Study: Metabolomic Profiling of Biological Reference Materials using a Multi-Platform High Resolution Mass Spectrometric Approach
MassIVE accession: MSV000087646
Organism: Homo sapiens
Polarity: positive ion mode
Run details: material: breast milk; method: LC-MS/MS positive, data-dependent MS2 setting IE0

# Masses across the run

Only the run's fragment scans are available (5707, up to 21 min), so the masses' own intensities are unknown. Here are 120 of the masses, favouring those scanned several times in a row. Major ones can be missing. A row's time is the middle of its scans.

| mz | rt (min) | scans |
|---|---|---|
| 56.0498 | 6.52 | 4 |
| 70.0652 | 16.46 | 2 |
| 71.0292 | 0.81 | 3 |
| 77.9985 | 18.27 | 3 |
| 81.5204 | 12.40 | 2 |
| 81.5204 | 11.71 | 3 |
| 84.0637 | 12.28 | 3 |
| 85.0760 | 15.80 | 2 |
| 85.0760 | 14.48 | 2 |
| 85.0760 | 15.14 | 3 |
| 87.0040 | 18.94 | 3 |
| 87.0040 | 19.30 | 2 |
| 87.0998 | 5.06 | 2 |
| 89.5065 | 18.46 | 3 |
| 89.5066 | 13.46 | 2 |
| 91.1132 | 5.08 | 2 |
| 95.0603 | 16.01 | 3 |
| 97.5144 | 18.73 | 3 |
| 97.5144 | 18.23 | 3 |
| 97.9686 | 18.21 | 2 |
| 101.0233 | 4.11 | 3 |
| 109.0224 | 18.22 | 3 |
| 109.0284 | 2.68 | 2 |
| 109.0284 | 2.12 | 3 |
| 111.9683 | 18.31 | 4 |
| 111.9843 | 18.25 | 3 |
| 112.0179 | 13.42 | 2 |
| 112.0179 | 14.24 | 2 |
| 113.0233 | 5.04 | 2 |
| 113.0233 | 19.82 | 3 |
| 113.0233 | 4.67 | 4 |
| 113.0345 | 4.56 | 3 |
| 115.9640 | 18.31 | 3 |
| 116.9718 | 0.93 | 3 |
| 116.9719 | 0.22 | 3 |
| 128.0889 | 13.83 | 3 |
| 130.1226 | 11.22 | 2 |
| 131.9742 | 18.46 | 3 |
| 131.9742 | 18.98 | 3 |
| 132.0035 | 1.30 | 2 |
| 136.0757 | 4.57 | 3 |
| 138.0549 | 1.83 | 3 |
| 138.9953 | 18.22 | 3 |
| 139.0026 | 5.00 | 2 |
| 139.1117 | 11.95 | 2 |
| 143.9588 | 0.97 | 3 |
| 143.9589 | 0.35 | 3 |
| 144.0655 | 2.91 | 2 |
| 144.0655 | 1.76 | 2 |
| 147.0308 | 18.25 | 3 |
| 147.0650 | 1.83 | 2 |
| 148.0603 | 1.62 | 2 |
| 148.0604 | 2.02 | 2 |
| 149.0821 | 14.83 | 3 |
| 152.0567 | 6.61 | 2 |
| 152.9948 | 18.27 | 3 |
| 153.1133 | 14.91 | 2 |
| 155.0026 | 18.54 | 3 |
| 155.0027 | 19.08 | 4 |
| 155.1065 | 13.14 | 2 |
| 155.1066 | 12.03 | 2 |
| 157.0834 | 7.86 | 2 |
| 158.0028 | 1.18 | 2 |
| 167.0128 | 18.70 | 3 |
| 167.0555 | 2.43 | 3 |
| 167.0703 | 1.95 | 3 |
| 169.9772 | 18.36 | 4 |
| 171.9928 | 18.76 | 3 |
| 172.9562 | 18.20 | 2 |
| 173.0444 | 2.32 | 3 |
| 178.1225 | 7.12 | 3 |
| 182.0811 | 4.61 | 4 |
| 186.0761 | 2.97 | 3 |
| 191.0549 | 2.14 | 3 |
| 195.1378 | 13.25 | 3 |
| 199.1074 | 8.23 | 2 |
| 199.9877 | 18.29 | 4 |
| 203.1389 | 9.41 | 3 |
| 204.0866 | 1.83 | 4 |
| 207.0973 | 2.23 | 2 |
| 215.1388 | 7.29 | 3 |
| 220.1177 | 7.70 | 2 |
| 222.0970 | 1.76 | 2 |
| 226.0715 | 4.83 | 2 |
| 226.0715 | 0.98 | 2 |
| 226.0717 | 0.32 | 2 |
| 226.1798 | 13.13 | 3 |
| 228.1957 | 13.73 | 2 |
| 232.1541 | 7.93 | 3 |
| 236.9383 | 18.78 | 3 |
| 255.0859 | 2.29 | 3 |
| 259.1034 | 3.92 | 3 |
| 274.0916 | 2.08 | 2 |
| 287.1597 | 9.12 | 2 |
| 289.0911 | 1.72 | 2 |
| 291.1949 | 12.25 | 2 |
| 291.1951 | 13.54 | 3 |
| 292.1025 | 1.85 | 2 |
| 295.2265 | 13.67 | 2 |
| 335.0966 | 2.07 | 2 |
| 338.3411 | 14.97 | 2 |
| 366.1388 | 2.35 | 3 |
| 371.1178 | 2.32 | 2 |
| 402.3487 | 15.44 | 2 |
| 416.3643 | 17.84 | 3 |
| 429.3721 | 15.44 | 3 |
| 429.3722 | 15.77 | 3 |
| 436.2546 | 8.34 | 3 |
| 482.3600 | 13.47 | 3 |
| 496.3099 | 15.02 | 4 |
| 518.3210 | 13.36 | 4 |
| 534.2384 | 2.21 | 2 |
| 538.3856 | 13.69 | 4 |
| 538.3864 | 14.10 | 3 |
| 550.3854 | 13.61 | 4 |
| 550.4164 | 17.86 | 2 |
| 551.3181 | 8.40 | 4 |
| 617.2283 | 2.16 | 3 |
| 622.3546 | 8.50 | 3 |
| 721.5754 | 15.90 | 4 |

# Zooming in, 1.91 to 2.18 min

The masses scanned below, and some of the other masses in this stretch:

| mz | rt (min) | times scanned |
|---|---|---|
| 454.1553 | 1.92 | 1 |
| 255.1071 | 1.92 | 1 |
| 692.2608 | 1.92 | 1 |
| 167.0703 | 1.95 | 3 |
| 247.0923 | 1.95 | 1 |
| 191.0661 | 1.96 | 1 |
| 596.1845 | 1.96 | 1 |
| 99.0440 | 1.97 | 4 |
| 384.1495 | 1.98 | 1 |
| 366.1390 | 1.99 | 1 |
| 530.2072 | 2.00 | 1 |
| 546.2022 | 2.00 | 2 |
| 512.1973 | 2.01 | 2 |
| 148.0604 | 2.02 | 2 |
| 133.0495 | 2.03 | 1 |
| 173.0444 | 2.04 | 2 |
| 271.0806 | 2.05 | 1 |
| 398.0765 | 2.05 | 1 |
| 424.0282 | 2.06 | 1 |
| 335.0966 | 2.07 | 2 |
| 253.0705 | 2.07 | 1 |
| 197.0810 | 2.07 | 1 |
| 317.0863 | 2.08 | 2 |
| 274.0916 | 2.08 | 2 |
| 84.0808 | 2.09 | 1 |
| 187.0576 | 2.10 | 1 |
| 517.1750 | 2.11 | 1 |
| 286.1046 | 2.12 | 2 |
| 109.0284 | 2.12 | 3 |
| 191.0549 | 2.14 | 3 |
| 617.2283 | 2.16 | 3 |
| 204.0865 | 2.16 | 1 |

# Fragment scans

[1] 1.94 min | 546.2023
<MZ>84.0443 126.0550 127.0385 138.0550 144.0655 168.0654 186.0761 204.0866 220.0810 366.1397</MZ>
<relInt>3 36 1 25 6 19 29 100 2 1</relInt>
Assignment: Ion formula C20H36NO16+; adduct and structure open. (p = 1.00).
Peak formulas, by exact mass: 126.0550: C6H8NO2+; 138.0550: C7H8NO2+; 144.0655: C6H10NO3+; 168.0654: C8H10NO3+; 186.0761: C8H12NO4+; 204.0866: C8H14NO5+

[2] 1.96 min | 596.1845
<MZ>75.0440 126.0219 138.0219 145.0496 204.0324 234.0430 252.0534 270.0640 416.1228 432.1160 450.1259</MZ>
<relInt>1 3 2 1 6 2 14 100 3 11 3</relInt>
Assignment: Ranked ion formulas (unconfirmed): C22H35N3O14P+, score 0.09.

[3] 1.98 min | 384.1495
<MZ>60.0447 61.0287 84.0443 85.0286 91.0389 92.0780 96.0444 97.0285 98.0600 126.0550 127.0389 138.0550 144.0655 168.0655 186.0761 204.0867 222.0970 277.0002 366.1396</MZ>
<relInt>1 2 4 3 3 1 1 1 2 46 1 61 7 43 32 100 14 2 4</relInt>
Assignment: [M+H]+ of C14H25NO11: Gal.beta.1-4GlcNAc, CC(=O)NC1C(O)OC(CO)C(OC2OC(CO)C(O)C(O)C2O)C1O, or an isomer much like it. (p = 1.00). Class: Organooxygen compounds.
Chance of each structure for C14H25NO11 [M+H]+: Gal.beta.1-4GlcNAc, CC(=O)NC1C(O)OC(CO)C(OC2OC(CO)C(O)C(O)C2O)C1O 0.28; Glycan Lacto-N-biose, CC(=O)NC1C(O)OC(CO)C(O)C1OC1OC(CO)C(O)C(O)C1O 0.14; beta-Galp-(1->6)-GlcNAcp, CC(=O)NC1C(O)OC(COC2OC(CO)C(O)C(O)C2O)C(O)C1O 0.07; beta-GalpNAc-(1->2)-Galp, CC(=O)NC1C(OC2C(O)OC(CO)C(O)C2O)OC(CO)C(O)C1O 0.03; none of these 0.48
Peak formulas, by exact mass: 84.0443: C4H6NO+; 126.0550: C6H8NO2+; 138.0550: C7H8NO2+; 144.0655: C6H10NO3+; 168.0655: C8H10NO3+; 186.0761: C8H12NO4+; 204.0867: C8H14NO5+; 222.0970: C8H16NO6+; 366.1396: C14H24NO10+ loss of H2O

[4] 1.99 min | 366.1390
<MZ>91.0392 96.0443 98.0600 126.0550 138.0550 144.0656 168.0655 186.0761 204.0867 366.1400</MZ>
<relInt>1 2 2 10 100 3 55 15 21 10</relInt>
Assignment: Elutes with scan 3, and the two masses fit one molecule, C14H25NO11, as [M+H]+ there and [M+H-H2O]+ here. So this ion is probably C14H24NO10+.
Peak formulas, by exact mass: 126.0550: C6H8NO2+; 138.0550: C7H8NO2+; 168.0655: C8H10NO3+; 186.0761: C8H12NO4+; 204.0867: C8H14NO5+; 366.1400: precursor

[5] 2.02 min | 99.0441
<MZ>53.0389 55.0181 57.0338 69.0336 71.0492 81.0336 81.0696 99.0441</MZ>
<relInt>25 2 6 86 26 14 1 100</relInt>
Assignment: Ion formula C5H7O2+; adduct and structure open. (p = 1.00).
Peak formulas, by exact mass: 53.0389: C4H5+ loss of CH2O2; 57.0338: C3H5O+ loss of C2H2O; 69.0336: C4H5O+ loss of CH2O; 71.0492: C4H7O+ loss of CO; 81.0336: C5H5O+ loss of H2O; 99.0441: precursor

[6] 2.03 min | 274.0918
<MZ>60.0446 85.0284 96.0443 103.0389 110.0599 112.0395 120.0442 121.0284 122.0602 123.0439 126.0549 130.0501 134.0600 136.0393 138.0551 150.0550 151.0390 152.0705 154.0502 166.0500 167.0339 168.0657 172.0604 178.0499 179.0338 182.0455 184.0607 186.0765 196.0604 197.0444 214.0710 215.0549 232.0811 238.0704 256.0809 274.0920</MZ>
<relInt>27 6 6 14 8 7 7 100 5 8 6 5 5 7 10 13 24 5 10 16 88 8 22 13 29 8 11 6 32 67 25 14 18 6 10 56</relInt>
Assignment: Ion formula C11H16NO7+; adduct and structure open. (p = 1.00).
Peak formulas, by exact mass: 60.0446: C2H6NO+; 85.0284: C4H5O2+; 96.0443: C5H6NO+; 103.0389: C4H7O3+; 110.0599: C6H8NO+; 112.0395: C5H6NO2+; 120.0442: C7H6NO+; 121.0284: C7H5O2+; 122.0602: C7H8NO+; 123.0439: C7H7O2+; 126.0549: C6H8NO2+; 130.0501: C5H8NO3+; 134.0600: C8H8NO+; 136.0393: C7H6NO2+; 138.0551: C7H8NO2+; 150.0550: C8H8NO2+; 151.0390: C8H7O3+; 152.0705: C8H10NO2+; 154.0502: C7H8NO3+; 166.0500: C8H8NO3+; 167.0339: C8H7O4+; 168.0657: C8H10NO3+; 172.0604: C7H10NO4+; 178.0499: C9H8NO3+; 179.0338: C9H7O4+; 182.0455: C8H8NO4+ loss of C3H8O3; 184.0607: C8H10NO4+ loss of C3H6O3; 186.0765: C8H12NO4+ loss of C3H4O3; 196.0604: C9H10NO4+ loss of C2H6O3; 197.0444: C9H9O5+ loss of C2H7NO2; 214.0710: C9H12NO5+ loss of C2H4O2; 215.0549: C9H11O6+ loss of C2H5NO; 232.0811: C9H14NO6+ loss of C2H2O; 238.0704: C11H12NO5+ loss of 2 H2O; 256.0809: C11H14NO6+ loss of H2O; 274.0920: precursor

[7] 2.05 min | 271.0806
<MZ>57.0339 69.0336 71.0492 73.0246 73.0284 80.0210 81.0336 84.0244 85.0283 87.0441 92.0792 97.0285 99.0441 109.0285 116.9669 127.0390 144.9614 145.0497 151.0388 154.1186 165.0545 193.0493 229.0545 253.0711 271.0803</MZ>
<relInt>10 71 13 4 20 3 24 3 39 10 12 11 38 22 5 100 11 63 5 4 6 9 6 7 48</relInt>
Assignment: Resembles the [M+H]+ spectrum of 4,6-O-Benzylidene-D-glucopyranose (OC1OC2COC(c3ccccc3)OC2C(O)C1O, m/z 269.1020); the precursor differs by +O -CH2. So [M+H]+ of C12H14O7. The formula is firmer than the structure.
Peak formulas, by exact mass: 57.0339: C3H5O+; 69.0336: C4H5O+; 81.0336: C5H5O+; 85.0283: C4H5O2+; 97.0285: C5H5O2+; 99.0441: C5H7O2+; 109.0285: C6H5O2+; 127.0390: C6H7O3+; 145.0497: C6H9O4+; 253.0711: C12H13O6+ loss of H2O; 271.0803: precursor

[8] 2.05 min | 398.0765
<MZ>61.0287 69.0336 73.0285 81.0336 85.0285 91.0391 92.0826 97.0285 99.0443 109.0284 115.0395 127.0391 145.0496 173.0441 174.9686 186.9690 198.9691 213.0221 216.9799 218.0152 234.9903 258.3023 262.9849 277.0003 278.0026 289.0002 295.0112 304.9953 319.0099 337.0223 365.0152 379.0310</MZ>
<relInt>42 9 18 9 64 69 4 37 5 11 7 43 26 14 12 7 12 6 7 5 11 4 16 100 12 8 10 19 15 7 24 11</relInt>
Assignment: Low-mass fragments fit 145.0496 C6H9O4+, 127.0391 C6H7O3+, 115.0395 C5H7O3+, 109.0284 C6H5O2+, 99.0443 C5H7O2+, 97.0285 C5H5O2+, 91.0391 C3H7O3+, 85.0285 C4H5O2+, 81.0336 C5H5O+, 73.0285 C3H5O2+, 69.0336 C4H5O+, 61.0287 C2H5O2+.

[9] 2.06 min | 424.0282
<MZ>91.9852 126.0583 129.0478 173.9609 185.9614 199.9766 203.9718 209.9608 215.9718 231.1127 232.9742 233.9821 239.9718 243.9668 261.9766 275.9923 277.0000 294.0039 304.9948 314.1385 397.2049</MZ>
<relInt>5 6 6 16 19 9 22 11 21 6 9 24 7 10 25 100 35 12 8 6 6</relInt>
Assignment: Ranked ion formulas (unconfirmed): C10H17N3NaO10P2+, score 0.83. Top candidate: [M+Na]+ of C10H17N3O10P2. Under C10H17N3NaO10P2+: assigned ions: 304.9948 C8H12NaO7P2+, 294.0039 C7H10N3O6P2+, 277.0000 C7H12NaO6P2+, 233.9821 C5H6N3O4P2+, 215.9718 C5H4N3O3P2+, 203.9718 C4H4N3O3P2+. Mass differences fit C6H10O5 to 261.9766.

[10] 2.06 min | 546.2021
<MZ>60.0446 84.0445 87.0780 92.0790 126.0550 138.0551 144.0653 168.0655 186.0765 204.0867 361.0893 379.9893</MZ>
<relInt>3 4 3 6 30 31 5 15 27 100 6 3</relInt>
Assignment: [M+H]+ of C20H35NO16; a weak lead is beta-Galp-(1->4)-Glcp-(1->3)-GalpNAc, CC(=O)NC1C(O)OC(CO)C(O)C1OC1OC(CO)C(OC2OC(CO)C(O)C(O)C2O)C(O)C1O or something close to it. (p = 0.52).
Peak formulas, by exact mass: 126.0550: C6H8NO2+; 138.0551: C7H8NO2+; 144.0653: C6H10NO3+; 168.0655: C8H10NO3+; 186.0765: C8H12NO4+; 204.0867: C8H14NO5+

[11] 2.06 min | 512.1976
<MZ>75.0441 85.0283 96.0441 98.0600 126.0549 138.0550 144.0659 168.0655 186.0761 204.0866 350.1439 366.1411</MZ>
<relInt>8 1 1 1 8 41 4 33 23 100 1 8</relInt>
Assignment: [M+H-H2O]+ of C20H35NO15; a weak lead is globo-H, CC(=O)NC1C(O)OC(CO)C(O)C1OC1OC(CO)C(O)C(O)C1OC1OC(C)C(O)C(O)C1O or something close to it. (p = 0.52).
Chance of each structure for C20H35NO15 [M+H-H2O]+: globo-H, CC(=O)NC1C(O)OC(CO)C(O)C1OC1OC(CO)C(O)C(O)C1OC1OC(C)C(O)C(O)C1O 0.31; Glycan Le-X Trisaccharide, CC(=O)NC1C(O)OC(CO)C(OC2OC(CO)C(O)C(O)C2O)C1OC1OC(C)C(O)C(O)C1O 0.08; Glycan Le-A Trisaccharide, CC(=O)NC1C(O)OC(CO)C(OC2OC(C)C(O)C(O)C2O)C1OC1OC(CO)C(O)C(O)C1O 0.06; none of these 0.55
Peak formulas, by exact mass: 75.0441: C3H7O2+; 126.0549: C6H8NO2+; 138.0550: C7H8NO2+; 144.0659: C6H10NO3+; 168.0655: C8H10NO3+; 186.0761: C8H12NO4+; 204.0866: C8H14NO5+

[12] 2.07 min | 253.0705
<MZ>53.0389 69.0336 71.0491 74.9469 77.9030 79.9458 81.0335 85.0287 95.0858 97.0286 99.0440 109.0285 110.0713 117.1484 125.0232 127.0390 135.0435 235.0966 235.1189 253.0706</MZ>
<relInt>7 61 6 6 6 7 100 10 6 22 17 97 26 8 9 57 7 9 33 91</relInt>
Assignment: Appears at about the same time as scan 7, and together they fit one molecule, C12H14O7, as [M+H]+ there and [M+H-H2O]+ here. So this ion is probably C12H13O6+.
Peak formulas, by exact mass: 53.0389: C4H5+; 69.0336: C4H5O+; 71.0491: C4H7O+; 81.0335: C5H5O+; 85.0287: C4H5O2+; 97.0286: C5H5O2+; 99.0440: C5H7O2+; 109.0285: C6H5O2+; 125.0232: C6H5O3+; 127.0390: C6H7O3+; 135.0435: C8H7O2+; 253.0706: precursor

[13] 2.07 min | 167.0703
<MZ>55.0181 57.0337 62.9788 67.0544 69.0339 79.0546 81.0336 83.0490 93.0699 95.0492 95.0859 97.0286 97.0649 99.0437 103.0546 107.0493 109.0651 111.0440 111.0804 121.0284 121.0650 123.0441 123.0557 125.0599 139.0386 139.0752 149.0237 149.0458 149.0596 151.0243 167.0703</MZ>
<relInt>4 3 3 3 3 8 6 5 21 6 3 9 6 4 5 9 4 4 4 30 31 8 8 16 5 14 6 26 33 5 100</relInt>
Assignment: Ion formula C9H11O3+; adduct and structure open. A better scan would help confirm this. (p = 0.97).
Peak formulas, by exact mass: 55.0181: C3H3O+; 57.0337: C3H5O+; 67.0544: C5H7+; 69.0339: C4H5O+ loss of C5H6O2; 79.0546: C6H7+ loss of C3H4O3; 81.0336: C5H5O+ loss of C4H6O2; 83.0490: C5H7O+ loss of C4H4O2; 93.0699: C7H9+ loss of C2H2O3; 95.0492: C6H7O+ loss of C3H4O2; 95.0859: C7H11+ loss of C2O3; 97.0286: C5H5O2+ loss of C4H6O; 97.0649: C6H9O+ loss of C3H2O2; 99.0437: C5H7O2+ loss of C4H4O; 103.0546: C8H7+ loss of CH2O2 + H2O; 107.0493: C7H7O+ loss of C2H4O2; 109.0651: C7H9O+ loss of C2H2O2; 111.0440: C6H7O2+ loss of C3H4O; 111.0804: C7H11O+ loss of C2O2; 121.0284: C7H5O2+ loss of C2H6O; 121.0650: C8H9O+ loss of CH2O2; 123.0441: C7H7O2+ loss of C2H4O; 125.0599: C7H9O2+ loss of C2H2O; 139.0386: C7H7O3+ loss of C2H4; 139.0752: C8H11O2+ loss of CO; 149.0596: C9H9O2+ loss of H2O; 167.0703: precursor

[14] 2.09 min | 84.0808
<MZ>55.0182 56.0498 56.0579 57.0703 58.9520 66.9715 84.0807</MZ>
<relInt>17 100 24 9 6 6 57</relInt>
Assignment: Likely formula C5H9N ([M+H]+, ion C5H10N+). A better scan would help confirm this. (p = 0.84).
Chance of each structure for C5H9N [M+H]+: Pentanenitrile, CCCCC#N 0.37; 2-methyl-1-pyrroline, CC1=NCCC1 0.08; 1,2,3,6-Tetrahydropyridine, C1=CCNCC1 0.06; none of these 0.49
Peak formulas, by exact mass: 56.0498: C3H6N+ loss of C2H4; 57.0703: C4H9+ loss of HCN; 84.0807: precursor

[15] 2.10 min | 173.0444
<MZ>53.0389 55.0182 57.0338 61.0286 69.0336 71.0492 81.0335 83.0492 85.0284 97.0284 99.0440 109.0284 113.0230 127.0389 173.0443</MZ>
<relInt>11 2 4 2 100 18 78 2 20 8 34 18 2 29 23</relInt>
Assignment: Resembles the [M+H-H2O]+ spectrum of Monomethyl glutaric acid (COC(=O)CCCC(=O)O, m/z 129.0546); the precursor differs by +CO2. Ion formula C7H9O5+. The scaffold is a hypothesis.
Peak formulas, by exact mass: 53.0389: C4H5+; 55.0182: C3H3O+; 57.0338: C3H5O+; 61.0286: C2H5O2+; 69.0336: C4H5O+; 71.0492: C4H7O+; 81.0335: C5H5O+ loss of C2H4O4; 83.0492: C5H7O+ loss of C2H2O4; 85.0284: C4H5O2+ loss of C3H4O3; 97.0284: C5H5O2+ loss of C2H4O3; 99.0440: C5H7O2+ loss of C2H2O3; 109.0284: C6H5O2+ loss of CH2O2 + H2O; 113.0230: C5H5O3+ loss of C2H4O2; 127.0389: C6H7O3+ loss of CH2O2; 173.0443: precursor

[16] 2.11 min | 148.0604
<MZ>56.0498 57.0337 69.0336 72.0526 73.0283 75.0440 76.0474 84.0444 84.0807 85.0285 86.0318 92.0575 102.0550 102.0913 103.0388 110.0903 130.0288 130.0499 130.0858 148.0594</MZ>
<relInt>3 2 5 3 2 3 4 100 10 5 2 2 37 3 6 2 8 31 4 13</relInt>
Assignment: [M+H]+ of glutamic acid (C5H9NO4); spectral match. C(CC(N)C(=O)O)C(=O)O No standard was run, so an isomer is possible.
Peak formulas, by exact mass: 56.0498: C3H6N+ loss of C2H4O4; 84.0444: C4H6NO+ loss of CH2O2 + H2O; 85.0285: C4H5O2+ loss of CH5NO2; 102.0550: C4H8NO2+ loss of CH2O2; 130.0499: C5H8NO3+ loss of H2O; 148.0594: precursor

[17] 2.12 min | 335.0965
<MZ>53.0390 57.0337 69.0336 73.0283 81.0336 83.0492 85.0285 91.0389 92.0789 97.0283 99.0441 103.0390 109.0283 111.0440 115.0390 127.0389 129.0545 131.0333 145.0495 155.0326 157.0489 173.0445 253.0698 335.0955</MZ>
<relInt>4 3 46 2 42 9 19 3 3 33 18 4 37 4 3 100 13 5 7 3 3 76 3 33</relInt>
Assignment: Tentative composition C13H19O10+. Another ion of the same compound would help confirm this. (p = 0.87).
Peak formulas, by exact mass: 53.0390: C4H5+; 69.0336: C4H5O+; 81.0336: C5H5O+; 83.0492: C5H7O+; 85.0285: C4H5O2+; 97.0283: C5H5O2+; 99.0441: C5H7O2+; 109.0283: C6H5O2+; 111.0440: C6H7O2+; 127.0389: C6H7O3+; 129.0545: C6H9O3+; 131.0333: C5H7O4+; 145.0495: C6H9O4+; 173.0445: C7H9O5+; 335.0955: precursor

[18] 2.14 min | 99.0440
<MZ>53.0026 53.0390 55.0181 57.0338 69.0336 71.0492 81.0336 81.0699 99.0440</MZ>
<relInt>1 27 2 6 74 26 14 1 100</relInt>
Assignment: Ion formula C5H7O2+; adduct and structure open. (p = 1.00).
Peak formulas, by exact mass: 53.0390: C4H5+ loss of CH2O2; 57.0338: C3H5O+ loss of C2H2O; 69.0336: C4H5O+ loss of CH2O; 71.0492: C4H7O+ loss of CO; 81.0336: C5H5O+ loss of H2O; 99.0440: precursor

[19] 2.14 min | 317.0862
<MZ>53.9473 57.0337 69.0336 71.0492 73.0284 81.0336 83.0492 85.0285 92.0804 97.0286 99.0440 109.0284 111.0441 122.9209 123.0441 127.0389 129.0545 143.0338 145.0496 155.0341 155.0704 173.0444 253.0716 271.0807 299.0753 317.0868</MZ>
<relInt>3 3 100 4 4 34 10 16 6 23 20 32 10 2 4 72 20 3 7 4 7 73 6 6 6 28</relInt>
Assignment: Ion formula C13H17O9+; adduct and structure open. (p = 0.93).
Peak formulas, by exact mass: 69.0336: C4H5O+; 71.0492: C4H7O+; 81.0336: C5H5O+; 83.0492: C5H7O+; 85.0285: C4H5O2+; 97.0286: C5H5O2+; 99.0440: C5H7O2+; 109.0284: C6H5O2+; 111.0441: C6H7O2+; 123.0441: C7H7O2+; 127.0389: C6H7O3+; 129.0545: C6H9O3+; 145.0496: C6H9O4+; 155.0341: C7H7O4+; 155.0704: C8H11O3+; 173.0444: C7H9O5+; 253.0716: C12H13O6+ loss of CH2O2 + H2O; 271.0807: C12H15O7+ loss of CH2O2; 299.0753: C13H15O8+ loss of H2O; 317.0868: precursor

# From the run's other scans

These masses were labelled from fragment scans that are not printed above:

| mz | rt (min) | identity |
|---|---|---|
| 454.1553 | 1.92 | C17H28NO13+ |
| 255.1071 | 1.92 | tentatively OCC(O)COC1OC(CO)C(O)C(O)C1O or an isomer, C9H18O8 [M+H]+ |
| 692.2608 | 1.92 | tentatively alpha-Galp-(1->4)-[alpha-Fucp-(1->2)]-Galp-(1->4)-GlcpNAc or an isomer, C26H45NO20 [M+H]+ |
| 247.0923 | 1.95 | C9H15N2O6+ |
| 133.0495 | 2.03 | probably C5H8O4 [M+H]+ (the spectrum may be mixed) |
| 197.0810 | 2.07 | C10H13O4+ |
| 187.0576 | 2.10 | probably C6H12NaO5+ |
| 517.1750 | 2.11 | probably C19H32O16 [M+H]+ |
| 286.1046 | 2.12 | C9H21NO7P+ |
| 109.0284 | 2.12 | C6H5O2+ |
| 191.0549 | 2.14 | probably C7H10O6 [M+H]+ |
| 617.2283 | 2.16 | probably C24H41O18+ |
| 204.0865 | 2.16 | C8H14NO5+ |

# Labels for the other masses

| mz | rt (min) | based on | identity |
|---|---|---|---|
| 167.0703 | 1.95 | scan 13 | probably C9H11O3+ |
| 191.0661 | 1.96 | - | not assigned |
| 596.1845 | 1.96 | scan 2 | not assigned |
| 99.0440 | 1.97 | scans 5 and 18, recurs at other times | C5H7O2+ (perhaps background, or a peak's tail) |
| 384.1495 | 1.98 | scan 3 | Gal.beta.1-4GlcNAc or an isomer, C14H25NO11 [M+H]+ |
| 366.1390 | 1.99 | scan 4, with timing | probably [M+H-H2O]+ of the molecule that gives 384.1495 (Gal.beta.1-4GlcNAc or an isomer) |
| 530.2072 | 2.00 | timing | probably [M+H]+ of the molecule that gives 512.1973 (tentatively globo-H or an isomer) |
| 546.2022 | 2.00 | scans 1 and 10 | tentatively beta-Galp-(1->4)-Glcp-(1->3)-GalpNAc or an isomer, C20H35NO16 [M+H]+ |
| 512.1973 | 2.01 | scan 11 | tentatively globo-H or an isomer, C20H35NO15 [M+H-H2O]+ |
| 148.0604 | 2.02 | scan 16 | putatively glutamic acid, C5H9NO4 [M+H]+ |
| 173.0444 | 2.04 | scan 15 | C7H9O5+ |
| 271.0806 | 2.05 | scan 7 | probably C12H14O7 [M+H]+ |
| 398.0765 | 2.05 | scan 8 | not assigned |
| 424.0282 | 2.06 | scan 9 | not assigned |
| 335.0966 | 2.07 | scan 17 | tentatively C13H19O10+ |
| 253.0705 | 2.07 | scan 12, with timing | probably [M+H-H2O]+ of the molecule that gives 271.0806 (C12H14O7) |
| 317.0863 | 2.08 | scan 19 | C13H17O9+ |
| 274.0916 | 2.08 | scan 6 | C11H16NO7+ |
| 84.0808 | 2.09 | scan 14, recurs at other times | probably C5H9N [M+H]+ (perhaps background, or a peak's tail) |

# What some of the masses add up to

- At 1.98 min, 2 masses probably come from one molecule, Gal.beta.1-4GlcNAc or an isomer (C14H25NO11): 384.1495 [M+H]+ and 366.1390 [M+H-H2O]+.
- At 2.01 min, 2 masses probably come from one molecule, tentatively globo-H or an isomer (C20H35NO15): 512.1973 [M+H-H2O]+ and 530.2072 [M+H]+.
- At 2.05 min, 2 masses probably come from one molecule, C12H14O7: 271.0806 [M+H]+ and 253.0705 [M+H-H2O]+.